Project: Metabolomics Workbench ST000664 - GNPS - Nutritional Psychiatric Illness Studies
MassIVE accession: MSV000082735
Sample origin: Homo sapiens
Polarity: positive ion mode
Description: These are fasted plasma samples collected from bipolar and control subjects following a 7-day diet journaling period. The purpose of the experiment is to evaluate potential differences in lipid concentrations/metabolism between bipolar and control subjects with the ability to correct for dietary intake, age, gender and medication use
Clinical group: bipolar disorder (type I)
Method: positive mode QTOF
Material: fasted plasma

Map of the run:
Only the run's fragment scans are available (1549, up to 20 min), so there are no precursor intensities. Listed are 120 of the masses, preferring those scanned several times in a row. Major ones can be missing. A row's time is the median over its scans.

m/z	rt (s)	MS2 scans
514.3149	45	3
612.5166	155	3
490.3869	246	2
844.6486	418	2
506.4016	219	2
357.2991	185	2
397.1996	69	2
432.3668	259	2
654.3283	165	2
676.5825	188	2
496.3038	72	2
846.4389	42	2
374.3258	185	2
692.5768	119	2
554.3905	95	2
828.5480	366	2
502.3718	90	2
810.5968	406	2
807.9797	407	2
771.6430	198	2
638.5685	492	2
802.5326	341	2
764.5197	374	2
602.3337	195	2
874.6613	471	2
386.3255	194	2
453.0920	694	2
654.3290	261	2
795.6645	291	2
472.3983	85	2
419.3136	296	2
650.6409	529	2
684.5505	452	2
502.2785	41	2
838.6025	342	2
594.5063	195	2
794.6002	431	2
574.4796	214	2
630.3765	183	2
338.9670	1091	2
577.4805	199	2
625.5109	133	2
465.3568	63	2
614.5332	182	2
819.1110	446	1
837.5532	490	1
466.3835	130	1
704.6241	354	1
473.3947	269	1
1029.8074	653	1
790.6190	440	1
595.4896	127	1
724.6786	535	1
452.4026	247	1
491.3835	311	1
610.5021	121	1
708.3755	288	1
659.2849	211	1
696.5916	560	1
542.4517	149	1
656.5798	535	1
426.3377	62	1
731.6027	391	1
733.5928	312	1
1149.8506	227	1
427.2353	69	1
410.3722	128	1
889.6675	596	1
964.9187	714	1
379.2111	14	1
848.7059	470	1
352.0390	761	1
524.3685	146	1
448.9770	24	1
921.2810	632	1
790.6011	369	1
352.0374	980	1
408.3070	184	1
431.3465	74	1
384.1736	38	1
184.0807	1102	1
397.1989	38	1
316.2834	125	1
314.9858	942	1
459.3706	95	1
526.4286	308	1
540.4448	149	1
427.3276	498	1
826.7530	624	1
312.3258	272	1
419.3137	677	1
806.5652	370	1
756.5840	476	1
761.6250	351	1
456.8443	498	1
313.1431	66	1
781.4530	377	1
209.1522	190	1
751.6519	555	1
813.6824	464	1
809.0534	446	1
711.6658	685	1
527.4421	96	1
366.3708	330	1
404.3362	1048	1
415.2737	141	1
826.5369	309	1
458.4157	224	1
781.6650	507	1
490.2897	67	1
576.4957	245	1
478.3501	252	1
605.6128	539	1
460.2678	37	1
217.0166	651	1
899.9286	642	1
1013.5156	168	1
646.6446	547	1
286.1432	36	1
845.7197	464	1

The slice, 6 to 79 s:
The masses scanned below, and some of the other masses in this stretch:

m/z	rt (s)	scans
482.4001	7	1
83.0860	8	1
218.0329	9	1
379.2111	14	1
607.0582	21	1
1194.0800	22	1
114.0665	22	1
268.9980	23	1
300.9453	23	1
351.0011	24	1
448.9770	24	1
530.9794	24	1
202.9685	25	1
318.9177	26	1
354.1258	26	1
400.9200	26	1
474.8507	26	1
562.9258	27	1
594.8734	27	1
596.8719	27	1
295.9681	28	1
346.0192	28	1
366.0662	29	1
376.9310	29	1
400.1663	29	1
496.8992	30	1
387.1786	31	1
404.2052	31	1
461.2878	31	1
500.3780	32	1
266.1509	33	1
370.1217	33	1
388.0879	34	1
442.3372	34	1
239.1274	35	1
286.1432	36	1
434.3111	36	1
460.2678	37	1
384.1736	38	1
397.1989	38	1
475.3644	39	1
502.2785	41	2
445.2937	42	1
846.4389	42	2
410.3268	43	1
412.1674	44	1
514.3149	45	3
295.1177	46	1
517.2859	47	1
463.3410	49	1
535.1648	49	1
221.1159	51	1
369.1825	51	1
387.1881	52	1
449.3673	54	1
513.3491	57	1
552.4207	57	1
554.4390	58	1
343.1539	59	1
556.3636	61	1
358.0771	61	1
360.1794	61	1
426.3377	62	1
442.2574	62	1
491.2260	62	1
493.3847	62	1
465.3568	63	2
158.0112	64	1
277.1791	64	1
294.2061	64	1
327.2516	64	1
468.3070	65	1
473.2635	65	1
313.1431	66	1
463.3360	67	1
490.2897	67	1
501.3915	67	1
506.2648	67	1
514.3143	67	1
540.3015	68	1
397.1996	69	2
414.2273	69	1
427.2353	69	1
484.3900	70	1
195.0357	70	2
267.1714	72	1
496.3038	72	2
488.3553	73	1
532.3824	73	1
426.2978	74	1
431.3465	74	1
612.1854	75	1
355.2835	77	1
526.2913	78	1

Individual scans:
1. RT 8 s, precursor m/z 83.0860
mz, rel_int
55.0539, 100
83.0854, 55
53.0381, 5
The ion is C6H11+.
Assigned peaks: 53.0381 = C4H5+ (loss of C2H6); 55.0539 = C4H7+ (loss of C2H4); 83.0854 = C6H11+ (precursor)

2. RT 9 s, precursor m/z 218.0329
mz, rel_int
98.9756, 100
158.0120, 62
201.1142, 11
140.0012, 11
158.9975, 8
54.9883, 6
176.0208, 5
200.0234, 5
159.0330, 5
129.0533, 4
Likely calcium adduct ion: CaC6H12NO5+.

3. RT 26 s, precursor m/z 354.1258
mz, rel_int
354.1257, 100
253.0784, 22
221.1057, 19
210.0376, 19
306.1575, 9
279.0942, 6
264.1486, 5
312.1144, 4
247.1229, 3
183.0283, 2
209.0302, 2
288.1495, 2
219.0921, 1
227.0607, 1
Likely formula C19H19N3O2S ([M+H]+, ion C19H20N3O2S+).
Assigned peaks: 209.0302 = C13H7NS+•; 210.0376 = C13H8NS+; 219.0921 = C15H11N2+; 221.1057 = C15H13N2+; 247.1229 = C17H15N2+; 253.0784 = C15H13N2S+; 264.1486 = C17H18N3+ (loss of C2H2O2S); 279.0942 = C17H15N2S+ (loss of C2H5NO2); 288.1495 = C19H18N3+ (loss of H2O2S); 312.1144 = C17H18N3OS+ (loss of C2H2O); 354.1257 = C19H20N3O2S+ (precursor)
Possible structures for C19H19N3O2S [M+H]+ (probability): O=C(O)CN1CCN(C2=Nc3ccccc3Sc3ccccc32)CC1 (in silico), p=15%; CC(=O)ON1CCN(C2=Nc3ccccc3Sc3ccccc32)CC1 (in silico), p=5%; something else, p=80%

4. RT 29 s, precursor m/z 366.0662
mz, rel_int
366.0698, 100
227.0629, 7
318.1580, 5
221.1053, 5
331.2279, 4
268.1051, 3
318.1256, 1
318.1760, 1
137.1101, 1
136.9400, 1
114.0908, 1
Ion formula probably C16H17ClN3O3S+.
Assigned peaks: 114.0908 = C6H12NO+; 221.1053 = C12H15NO3+•; 268.1051 = C16H16N2S+•; 366.0698 = C16H17ClN3O3S+ (precursor)

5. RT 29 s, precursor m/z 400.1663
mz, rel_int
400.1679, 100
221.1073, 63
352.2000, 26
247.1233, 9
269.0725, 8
C21H25N3O3S, seen as [M+H]+. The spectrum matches Quetiapine Sulfoxide, c1ccc2c(c1)[S+]([O-])c1ccccc1N=C2N1CCN(CCOCCO)CC1 (MSI level 2).
Assigned peaks: 221.1073 = C15H13N2+; 247.1233 = C17H15N2+; 269.0725 = C15H13N2OS+; 352.2000 = C21H26N3O2+ (loss of OS); 400.1679 = C21H26N3O3S+ (precursor)

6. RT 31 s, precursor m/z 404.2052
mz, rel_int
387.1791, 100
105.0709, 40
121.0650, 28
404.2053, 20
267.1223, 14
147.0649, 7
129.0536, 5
Likely formula C22H26O6 ([M+NH4]+, ion C22H30NO6+).
Assigned peaks: 105.0709 = C8H9+; 121.0650 = C8H9O+; 129.0536 = C6H9O3+; 147.0649 = C6H11O4+; 267.1223 = C14H19O5+; 387.1791 = C22H27O6+ (loss of NH3); 404.2053 = C22H30NO6+ (precursor)
Possible structures for C22H26O6 [M+NH4]+ (probability): Cc1ccc(C2OC3COC(c4ccc(C)cc4)OC3C(C(O)CO)O2)cc1, p=47%; Cc1cccc(C2OC3COC(c4cccc(C)c4)OC3C(C(O)CO)O2)c1, p=6%; Cc1ccccc1C1OC2COC(c3ccccc3C)OC2C(C(O)CO)O1, p=5%; Cc1ccc(C2OCC(C3OC(c4ccc(C)cc4)OC3C(O)CO)O2)cc1, p=4%; something else, p=38%

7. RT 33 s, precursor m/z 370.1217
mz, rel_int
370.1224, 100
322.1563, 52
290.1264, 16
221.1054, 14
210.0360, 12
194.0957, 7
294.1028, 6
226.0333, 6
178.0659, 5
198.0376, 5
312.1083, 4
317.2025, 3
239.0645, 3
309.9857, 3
Level 4: C16H21FN3O4S+.
Assigned peaks: 312.1083 = C15H19FNO3S+ (loss of CH2N2O); 322.1563 = C16H21FN3O3+ (loss of OS); 370.1224 = C16H21FN3O4S+ (precursor)

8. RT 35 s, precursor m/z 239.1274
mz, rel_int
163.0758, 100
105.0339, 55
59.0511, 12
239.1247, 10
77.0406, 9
Likely formula C13H18O4 ([M+H]+, ion C13H19O4+).
Assigned peaks: 105.0339 = C7H5O+; 163.0758 = C10H11O2+ (loss of C3H8O2)

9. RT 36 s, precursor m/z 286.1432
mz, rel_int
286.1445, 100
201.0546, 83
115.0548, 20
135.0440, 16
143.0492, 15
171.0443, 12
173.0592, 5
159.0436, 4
[M+H]+, C17H19NO3, O=C(C=CC=Cc1ccc2c(c1)OCO2)N1CCCCC1, Piperine [level 2].
Assigned peaks: 115.0548 = C9H7+; 135.0440 = C8H7O2+; 143.0492 = C10H7O+; 159.0436 = C10H7O2+; 171.0443 = C11H7O2+; 173.0592 = C11H9O2+; 201.0546 = C12H9O3+ (loss of C5H11N); 286.1445 = C17H20NO3+ (precursor)

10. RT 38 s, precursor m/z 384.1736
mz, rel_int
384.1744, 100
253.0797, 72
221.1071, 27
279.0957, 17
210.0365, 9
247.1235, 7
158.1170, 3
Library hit: Quetiapine; C21H25N3O2S; [M+H]+; OCCOCCN1CCN(C2=Nc3ccccc3Sc3ccccc32)CC1.
Assigned peaks: 158.1170 = C8H16NO2+; 210.0365 = C13H8NS+; 221.1071 = C15H13N2+; 247.1235 = C17H15N2+; 253.0797 = C15H13N2S+; 279.0957 = C17H15N2S+; 384.1744 = C21H26N3O2S+ (precursor)

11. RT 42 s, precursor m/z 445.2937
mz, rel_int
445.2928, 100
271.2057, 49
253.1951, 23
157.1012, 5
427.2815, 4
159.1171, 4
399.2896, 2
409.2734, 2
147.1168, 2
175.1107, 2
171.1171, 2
The ion is C27H41O5+.
Assigned peaks: 147.1168 = C11H15+; 157.1012 = C12H13+; 159.1171 = C12H15+; 171.1171 = C13H15+; 175.1107 = C12H15O+; 253.1951 = C19H25+; 271.2057 = C19H27O+; 399.2896 = C26H39O3+ (loss of CH2O2); 409.2734 = C27H37O3+ (loss of 2 H2O); 427.2815 = C27H39O4+ (loss of H2O); 445.2928 = C27H41O5+ (precursor)

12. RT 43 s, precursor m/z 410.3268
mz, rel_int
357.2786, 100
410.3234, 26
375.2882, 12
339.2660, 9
[M+NH4]+ of C24H40O4: ChenoDeoxyCholic acid, CC(CCC(=O)O)C1CCC2C3C(O)CC4CC(O)CCC4(C)C3CCC12C, or an isomer much like it.
Assigned peaks: 339.2660 = C24H35O+; 357.2786 = C24H37O2+ (loss of 2 H2O + NH3); 375.2882 = C24H39O3+ (loss of H2O + NH3); 410.3234 = C24H44NO4+ (precursor)

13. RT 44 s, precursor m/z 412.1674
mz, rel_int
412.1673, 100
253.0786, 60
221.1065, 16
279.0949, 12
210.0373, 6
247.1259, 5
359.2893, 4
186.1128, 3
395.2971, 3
Level 3: related to the [M+H]+ ion of Quetiapine, OCCOCCN1CCN(C2=Nc3ccccc3Sc3ccccc32)CC1, with +CO (+27.9949 Da). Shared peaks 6, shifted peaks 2. Likely C22H25N3O3S, observed as [M+H]+. The formula is firmer than the structure.
Assigned peaks: 186.1128 = C9H16NO3+; 210.0373 = C13H8NS+; 221.1065 = C15H13N2+; 247.1259 = C14H19N2S+; 253.0786 = C15H13N2S+; 279.0949 = C17H15N2S+; 412.1673 = C22H26N3O3S+ (precursor)

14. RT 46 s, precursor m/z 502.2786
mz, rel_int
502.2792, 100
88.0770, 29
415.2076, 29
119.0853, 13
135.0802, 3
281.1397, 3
Fragments with one fitting formula: 119.0853 C9H11+, 88.0770 C4H10NO+. No confident formula. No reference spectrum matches.

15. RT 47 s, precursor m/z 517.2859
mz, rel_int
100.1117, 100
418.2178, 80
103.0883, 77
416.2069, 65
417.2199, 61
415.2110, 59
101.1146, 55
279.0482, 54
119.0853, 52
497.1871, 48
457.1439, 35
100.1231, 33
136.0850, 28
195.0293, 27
Fragments with one fitting formula: 119.0853 C9H11+, 100.1117 C6H14N+. No confident formula. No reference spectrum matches.

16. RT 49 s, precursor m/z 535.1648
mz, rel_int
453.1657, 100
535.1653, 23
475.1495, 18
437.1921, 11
Precursor loses H3PO4 to 437.1921. Tentative formulas, best first: C25H33ClNaO9+ 0.08. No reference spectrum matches.

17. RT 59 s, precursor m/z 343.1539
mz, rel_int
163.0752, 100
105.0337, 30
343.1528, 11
Tentatively Di(propylene glycol) dibenzoate, CC(COCC(C)OC(=O)c1ccccc1)OC(=O)c1ccccc1 (C20H22O5, [M+H]+). Class: Benzene and substituted derivatives.
Assigned peaks: 105.0337 = C7H5O+; 163.0752 = C10H11O2+; 343.1528 = C20H23O5+ (precursor)
Possible structures for C20H22O5 [M+H]+ (probability): Di(propylene glycol) dibenzoate, CC(COCC(C)OC(=O)c1ccccc1)OC(=O)c1ccccc1, p=69%; 2-(2-benzoyloxypropoxy)propyl benzoate, CC(COC(=O)c1ccccc1)OCC(C)OC(=O)c1ccccc1, p=9%; 3-(3-benzoyloxypropoxy)propyl benzoate, O=C(OCCCOCCCOC(=O)c1ccccc1)c1ccccc1, p=8%; 2-(1-benzoyloxypropan-2-yloxy)propyl benzoate, CC(COC(=O)c1ccccc1)OC(C)COC(=O)c1ccccc1, p=8%; something else, p=6%

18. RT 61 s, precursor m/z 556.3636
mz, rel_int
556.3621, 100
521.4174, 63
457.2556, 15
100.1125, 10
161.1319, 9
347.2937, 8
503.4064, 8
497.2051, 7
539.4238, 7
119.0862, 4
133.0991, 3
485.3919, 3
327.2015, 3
Fragments with one fitting formula: 119.0862 C9H11+, 100.1125 C6H14N+. No confident formula. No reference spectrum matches.

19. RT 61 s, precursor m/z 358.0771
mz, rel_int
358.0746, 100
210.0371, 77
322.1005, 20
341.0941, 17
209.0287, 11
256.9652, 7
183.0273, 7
Precursor loses HCl to 322.1005. Tentative formulas, best first: C18H17ClN3OS+ 0.10. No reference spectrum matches.

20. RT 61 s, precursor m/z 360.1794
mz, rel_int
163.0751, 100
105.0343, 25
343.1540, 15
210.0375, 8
Elutes with scan 17, and the two masses fit one molecule, C20H22O5, as [M+H]+ there and [M+NH4]+ here. [M+NH4]+ of C20H22O5; a weak lead is Di(propylene glycol) dibenzoate, CC(COCC(C)OC(=O)c1ccccc1)OC(=O)c1ccccc1 or something close to it.
Assigned peaks: 105.0343 = C7H5O+; 163.0751 = C10H11O2+; 343.1540 = C20H23O5+ (loss of NH3)
Possible structures for C20H22O5 [M+NH4]+ (probability): Di(propylene glycol) dibenzoate, CC(COCC(C)OC(=O)c1ccccc1)OC(=O)c1ccccc1, p=40%; 3-(3-benzoyloxypropoxy)propyl benzoate, O=C(OCCCOCCCOC(=O)c1ccccc1)c1ccccc1, p=8%; 2-(2-benzoyloxypropoxy)propyl benzoate, CC(COC(=O)c1ccccc1)OCC(C)OC(=O)c1ccccc1, p=4%; 2-(1-benzoyloxypropan-2-yloxy)propyl benzoate, CC(COC(=O)c1ccccc1)OC(C)COC(=O)c1ccccc1, p=3%; something else, p=45%

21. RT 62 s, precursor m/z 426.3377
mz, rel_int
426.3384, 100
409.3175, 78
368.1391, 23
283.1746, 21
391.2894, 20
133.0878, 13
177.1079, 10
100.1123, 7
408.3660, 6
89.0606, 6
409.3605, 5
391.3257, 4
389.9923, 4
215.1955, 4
Fragments with one fitting formula: 100.1123 C6H14N+, 89.0606 C4H9O2+. No confident formula. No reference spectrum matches.

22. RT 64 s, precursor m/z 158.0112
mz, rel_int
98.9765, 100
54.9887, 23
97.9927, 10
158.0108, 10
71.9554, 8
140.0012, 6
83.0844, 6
Reads as inorganic or metal-containing ion.

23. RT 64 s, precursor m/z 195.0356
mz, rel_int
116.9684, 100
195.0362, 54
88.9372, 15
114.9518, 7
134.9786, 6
Reads as inorganic or metal-containing ion.

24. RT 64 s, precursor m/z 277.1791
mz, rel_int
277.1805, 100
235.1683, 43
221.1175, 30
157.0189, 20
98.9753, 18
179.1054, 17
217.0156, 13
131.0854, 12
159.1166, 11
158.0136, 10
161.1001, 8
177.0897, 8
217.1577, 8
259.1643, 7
Likely formula C17H24O3 ([M+H]+, ion C17H25O3+).
Assigned peaks: 131.0854 = C10H11+; 159.1166 = C12H15+; 179.1054 = C11H15O2+ (loss of C6H10O); 217.1577 = C15H21O+ (loss of C2H4O2); 221.1175 = C13H17O3+ (loss of C4H8); 235.1683 = C15H23O2+ (loss of C2H2O); 277.1805 = C17H25O3+ (precursor)

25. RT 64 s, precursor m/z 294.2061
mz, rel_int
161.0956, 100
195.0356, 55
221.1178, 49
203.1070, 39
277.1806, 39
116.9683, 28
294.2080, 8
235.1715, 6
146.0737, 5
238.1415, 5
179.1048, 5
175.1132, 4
Appears at about the same time as scan 24, and the two masses fit one molecule, C17H24O3, as [M+H]+ there and [M+NH4]+ here. The ion is then C17H28NO3+.
Assigned peaks: 161.0956 = C11H13O+; 175.1132 = C12H15O+; 221.1178 = C13H17O3+ (loss of C4H11N); 277.1806 = C17H25O3+ (loss of NH3); 294.2080 = C17H28NO3+ (precursor)

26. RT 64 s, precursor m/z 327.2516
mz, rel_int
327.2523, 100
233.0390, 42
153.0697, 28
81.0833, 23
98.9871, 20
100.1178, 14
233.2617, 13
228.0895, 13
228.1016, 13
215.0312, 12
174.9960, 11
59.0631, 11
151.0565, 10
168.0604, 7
Ion formula probably C19H35O4+. The call may need more than this one scan.

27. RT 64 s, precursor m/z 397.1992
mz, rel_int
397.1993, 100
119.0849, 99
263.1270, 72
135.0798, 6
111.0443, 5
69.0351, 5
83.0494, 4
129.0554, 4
The ion is C24H29O5+.
Assigned peaks: 83.0494 = C5H7O+; 111.0443 = C6H7O2+; 119.0849 = C9H11+; 129.0554 = C6H9O3+; 135.0798 = C9H11O+; 263.1270 = C15H19O4+; 397.1993 = C24H29O5+ (precursor)
Possible structures for C24H30O6 [M+H-H2O]+ (probability): Dimethyldibenzylidene sorbitol, Cc1ccc(C2OC3COC(c4ccc(C)c(C)c4)OC3C(C(O)CO)O2)cc1C, p=21%; Cc1ccc(C)c(C2OC3COC(c4cc(C)ccc4C)OC3C(C(O)CO)O2)c1, p=4%; something else, p=75%

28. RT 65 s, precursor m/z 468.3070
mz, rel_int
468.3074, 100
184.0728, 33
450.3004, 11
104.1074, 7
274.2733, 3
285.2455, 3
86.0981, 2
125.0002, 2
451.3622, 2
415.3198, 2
Fragments are those of a lysophosphatidylcholine. Mass fits LPC 14:0, C22H46NO7P, as [M+H]+.
Assigned peaks: 104.1074 = C5H14NO+; 125.0002 = C2H6O4P+; 184.0728 = C5H15NO4P+; 274.2733 = C16H36NO2+; 450.3004 = C22H45NO6P+ (loss of H2O); 468.3074 = C22H47NO7P+ (precursor)

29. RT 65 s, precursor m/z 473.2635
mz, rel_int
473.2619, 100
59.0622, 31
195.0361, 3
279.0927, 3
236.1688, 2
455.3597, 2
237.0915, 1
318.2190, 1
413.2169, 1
Ion formula probably C22H43NaO7P+. This ion alone may not settle the call.

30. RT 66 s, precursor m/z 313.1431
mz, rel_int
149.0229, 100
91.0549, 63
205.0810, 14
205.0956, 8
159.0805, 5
[M+H]+ of C19H20O4: Benzyl butyl phthalate, CCCCOC(=O)c1ccccc1C(=O)OCc1ccccc1, or an isomer much like it.
Assigned peaks: 91.0549 = C7H7+; 149.0229 = C8H5O3+; 159.0805 = C11H11O+
Possible structures for C19H20O4 [M+H]+ (probability): Benzyl butyl phthalate, CCCCOC(=O)c1ccccc1C(=O)OCc1ccccc1, p=41%; something else, p=59%

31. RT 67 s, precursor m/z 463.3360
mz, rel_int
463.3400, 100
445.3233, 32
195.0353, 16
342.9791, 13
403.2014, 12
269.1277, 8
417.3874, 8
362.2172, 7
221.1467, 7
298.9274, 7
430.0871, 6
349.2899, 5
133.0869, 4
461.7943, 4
Ion formula probably C26H48NaO5+. This ion alone may not settle the call.

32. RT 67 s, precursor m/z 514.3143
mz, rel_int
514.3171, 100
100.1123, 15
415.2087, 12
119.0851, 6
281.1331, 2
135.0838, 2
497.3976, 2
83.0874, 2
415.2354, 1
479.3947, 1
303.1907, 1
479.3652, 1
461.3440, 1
Fragments with one fitting formula: 100.1123 C6H14N+. Tentative formulas, best first: C30H44NO6+ 0.41. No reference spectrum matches.

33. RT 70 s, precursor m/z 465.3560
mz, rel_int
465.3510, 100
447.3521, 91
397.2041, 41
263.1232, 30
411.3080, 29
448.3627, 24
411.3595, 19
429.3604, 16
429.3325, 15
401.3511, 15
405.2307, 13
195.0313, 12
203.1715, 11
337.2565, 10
Ion formula probably C28H49O5+.

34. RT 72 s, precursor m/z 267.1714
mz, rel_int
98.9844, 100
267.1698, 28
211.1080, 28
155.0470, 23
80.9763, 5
Tributyl phosphate, CCCCOP(=O)(OCCCC)OCCCC; C12H27O4P, [M+H]+. No standard was run.
Assigned peaks: 98.9844 = H4O4P+; 155.0470 = C4H12O4P+; 211.1080 = C8H20O4P+ (loss of C4H8); 267.1698 = C12H28O4P+ (precursor)
Possible structures for C12H27O4P [M+H]+ (probability): Tributyl phosphate, CCCCOP(=O)(OCCCC)OCCCC, p=92%; something else, p=8%

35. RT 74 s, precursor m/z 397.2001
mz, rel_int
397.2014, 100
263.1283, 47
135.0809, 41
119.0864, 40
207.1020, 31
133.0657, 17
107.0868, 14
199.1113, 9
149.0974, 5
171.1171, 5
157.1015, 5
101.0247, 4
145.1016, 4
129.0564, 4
Ion formula probably C24H29O5+.
Assigned peaks: 107.0868 = C8H11+; 119.0864 = C9H11+; 133.0657 = C9H9O+; 135.0809 = C9H11O+; 145.1016 = C11H13+; 149.0974 = C10H13O+; 157.1015 = C12H13+; 171.1171 = C13H15+; 199.1113 = C14H15O+; 207.1020 = C12H15O3+; 263.1283 = C15H19O4+; 397.2014 = C24H29O5+ (precursor)
Possible structures for C24H30O6 [M+H-H2O]+ (probability): Dimethyldibenzylidene sorbitol, Cc1ccc(C2OC3COC(c4ccc(C)c(C)c4)OC3C(C(O)CO)O2)cc1C, p=10%; Cc1cc(C)cc(C2OC3COC(c4cc(C)cc(C)c4)OC3C(C(O)CO)O2)c1, p=3%; something else, p=87%

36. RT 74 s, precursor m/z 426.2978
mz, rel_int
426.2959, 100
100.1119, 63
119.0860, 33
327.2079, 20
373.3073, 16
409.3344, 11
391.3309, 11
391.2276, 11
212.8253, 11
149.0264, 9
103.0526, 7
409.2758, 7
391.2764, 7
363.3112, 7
Fragments with one fitting formula: 119.0860 C9H11+, 100.1119 C6H14N+. No confident formula. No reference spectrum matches.

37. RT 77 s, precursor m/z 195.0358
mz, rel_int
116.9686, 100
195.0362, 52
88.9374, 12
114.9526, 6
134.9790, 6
Reads as inorganic or metal-containing ion.

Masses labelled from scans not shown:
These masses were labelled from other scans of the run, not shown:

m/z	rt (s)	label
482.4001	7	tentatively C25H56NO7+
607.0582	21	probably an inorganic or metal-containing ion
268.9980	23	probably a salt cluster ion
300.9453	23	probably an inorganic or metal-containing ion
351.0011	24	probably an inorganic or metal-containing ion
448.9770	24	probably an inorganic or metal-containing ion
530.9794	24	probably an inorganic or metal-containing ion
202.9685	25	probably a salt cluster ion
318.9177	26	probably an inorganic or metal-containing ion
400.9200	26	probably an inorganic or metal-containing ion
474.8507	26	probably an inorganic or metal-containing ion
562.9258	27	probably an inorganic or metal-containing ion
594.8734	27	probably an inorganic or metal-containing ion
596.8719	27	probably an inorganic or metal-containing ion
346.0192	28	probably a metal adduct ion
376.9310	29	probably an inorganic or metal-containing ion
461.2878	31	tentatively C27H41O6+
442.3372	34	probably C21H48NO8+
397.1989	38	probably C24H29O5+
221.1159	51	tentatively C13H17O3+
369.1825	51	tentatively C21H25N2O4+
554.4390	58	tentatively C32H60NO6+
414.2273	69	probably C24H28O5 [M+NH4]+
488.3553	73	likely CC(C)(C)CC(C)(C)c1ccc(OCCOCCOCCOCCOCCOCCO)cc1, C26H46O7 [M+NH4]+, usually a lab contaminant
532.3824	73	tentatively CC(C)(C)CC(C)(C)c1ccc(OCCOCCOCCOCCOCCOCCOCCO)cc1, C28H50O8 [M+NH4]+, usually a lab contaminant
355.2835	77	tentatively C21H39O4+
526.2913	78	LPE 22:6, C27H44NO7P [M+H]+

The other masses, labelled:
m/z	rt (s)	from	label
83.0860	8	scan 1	C6H11+
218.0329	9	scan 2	probably a calcium adduct ion
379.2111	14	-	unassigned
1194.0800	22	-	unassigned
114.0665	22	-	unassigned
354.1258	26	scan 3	probably C19H19N3O2S [M+H]+
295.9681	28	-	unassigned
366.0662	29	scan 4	tentatively C16H17ClN3O3S+
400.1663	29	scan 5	putatively Quetiapine Sulfoxide, C21H25N3O3S [M+H]+
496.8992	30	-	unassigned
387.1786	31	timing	probably [M+H]+ of the molecule that gives 404.2052 (C22H26O6)
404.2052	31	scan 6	probably C22H26O6 [M+NH4]+
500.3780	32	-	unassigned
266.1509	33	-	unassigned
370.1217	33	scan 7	C16H21FN3O4S+
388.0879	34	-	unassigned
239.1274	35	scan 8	probably C13H18O4 [M+H]+
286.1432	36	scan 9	putatively Piperine, C17H19NO3 [M+H]+
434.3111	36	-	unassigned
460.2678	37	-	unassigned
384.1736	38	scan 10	putatively Quetiapine, C21H25N3O2S [M+H]+
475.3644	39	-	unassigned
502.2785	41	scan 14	unassigned
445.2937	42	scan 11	C27H41O5+
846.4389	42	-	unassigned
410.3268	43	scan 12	ChenoDeoxyCholic acid or an isomer, C24H40O4 [M+NH4]+
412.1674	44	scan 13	probably C22H25N3O3S [M+H]+
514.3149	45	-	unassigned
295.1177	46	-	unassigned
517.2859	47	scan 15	unassigned
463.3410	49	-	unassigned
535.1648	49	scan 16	unassigned
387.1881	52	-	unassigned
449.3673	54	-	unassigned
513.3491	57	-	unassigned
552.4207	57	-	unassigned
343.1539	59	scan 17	tentatively Di(propylene glycol) dibenzoate, C20H22O5 [M+H]+, usually a lab contaminant
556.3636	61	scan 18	unassigned
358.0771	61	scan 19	unassigned
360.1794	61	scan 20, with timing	probably [M+NH4]+ of the molecule that gives 343.1539 (tentatively Di(propylene glycol) dibenzoate), usually a lab contaminant
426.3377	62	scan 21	unassigned
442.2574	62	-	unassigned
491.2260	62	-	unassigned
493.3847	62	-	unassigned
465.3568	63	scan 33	tentatively C28H49O5+
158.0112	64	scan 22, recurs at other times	probably an inorganic or metal-containing ion (perhaps background, or a peak's tail)
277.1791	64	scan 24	probably C17H24O3 [M+H]+
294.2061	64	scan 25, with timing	probably [M+NH4]+ of the molecule that gives 277.1791 (C17H24O3)
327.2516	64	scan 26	tentatively C19H35O4+
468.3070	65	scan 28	LPC 14:0, C22H46NO7P [M+H]+
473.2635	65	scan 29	tentatively C22H43NaO7P+
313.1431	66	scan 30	Benzyl butyl phthalate or an isomer, C19H20O4 [M+H]+, usually a lab contaminant
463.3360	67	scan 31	tentatively C26H48NaO5+
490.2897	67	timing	probably [M+Na]+ of the molecule that gives 468.3070 (LPC 14:0)
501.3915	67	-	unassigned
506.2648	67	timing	probably [M+K]+ of the molecule that gives 468.3070 (LPC 14:0)
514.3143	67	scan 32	unassigned
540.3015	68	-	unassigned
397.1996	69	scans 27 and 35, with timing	probably [M+H]+ of the molecule that gives 414.2273 (C24H28O5)
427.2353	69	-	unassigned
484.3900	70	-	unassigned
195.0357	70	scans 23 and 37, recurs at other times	probably an inorganic or metal-containing ion (perhaps background, or a peak's tail)
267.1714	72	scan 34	Tributyl phosphate, C12H27O4P [M+H]+, usually a lab contaminant
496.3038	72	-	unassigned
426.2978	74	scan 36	unassigned
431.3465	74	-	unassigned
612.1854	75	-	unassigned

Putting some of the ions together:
- At 31 s, 2 masses probably come from one molecule, C22H26O6: 404.2052 [M+NH4]+ and 387.1786 [M+H]+.
- At 59 s, 2 masses probably come from one molecule, tentatively Di(propylene glycol) dibenzoate (C20H22O5), usually a lab contaminant: 343.1539 [M+H]+ and 360.1794 [M+NH4]+.
- At 64 s, 2 masses probably come from one molecule, C17H24O3: 277.1791 [M+H]+ and 294.2061 [M+NH4]+.
- At 65 s, 3 masses probably come from one molecule, LPC 14:0 (C22H46NO7P): 468.3070 [M+H]+, 490.2897 [M+Na]+ and 506.2648 [M+K]+.
- At 69 s, 2 masses probably come from one molecule, C24H28O5: 414.2273 [M+NH4]+ and 397.1996 [M+H]+.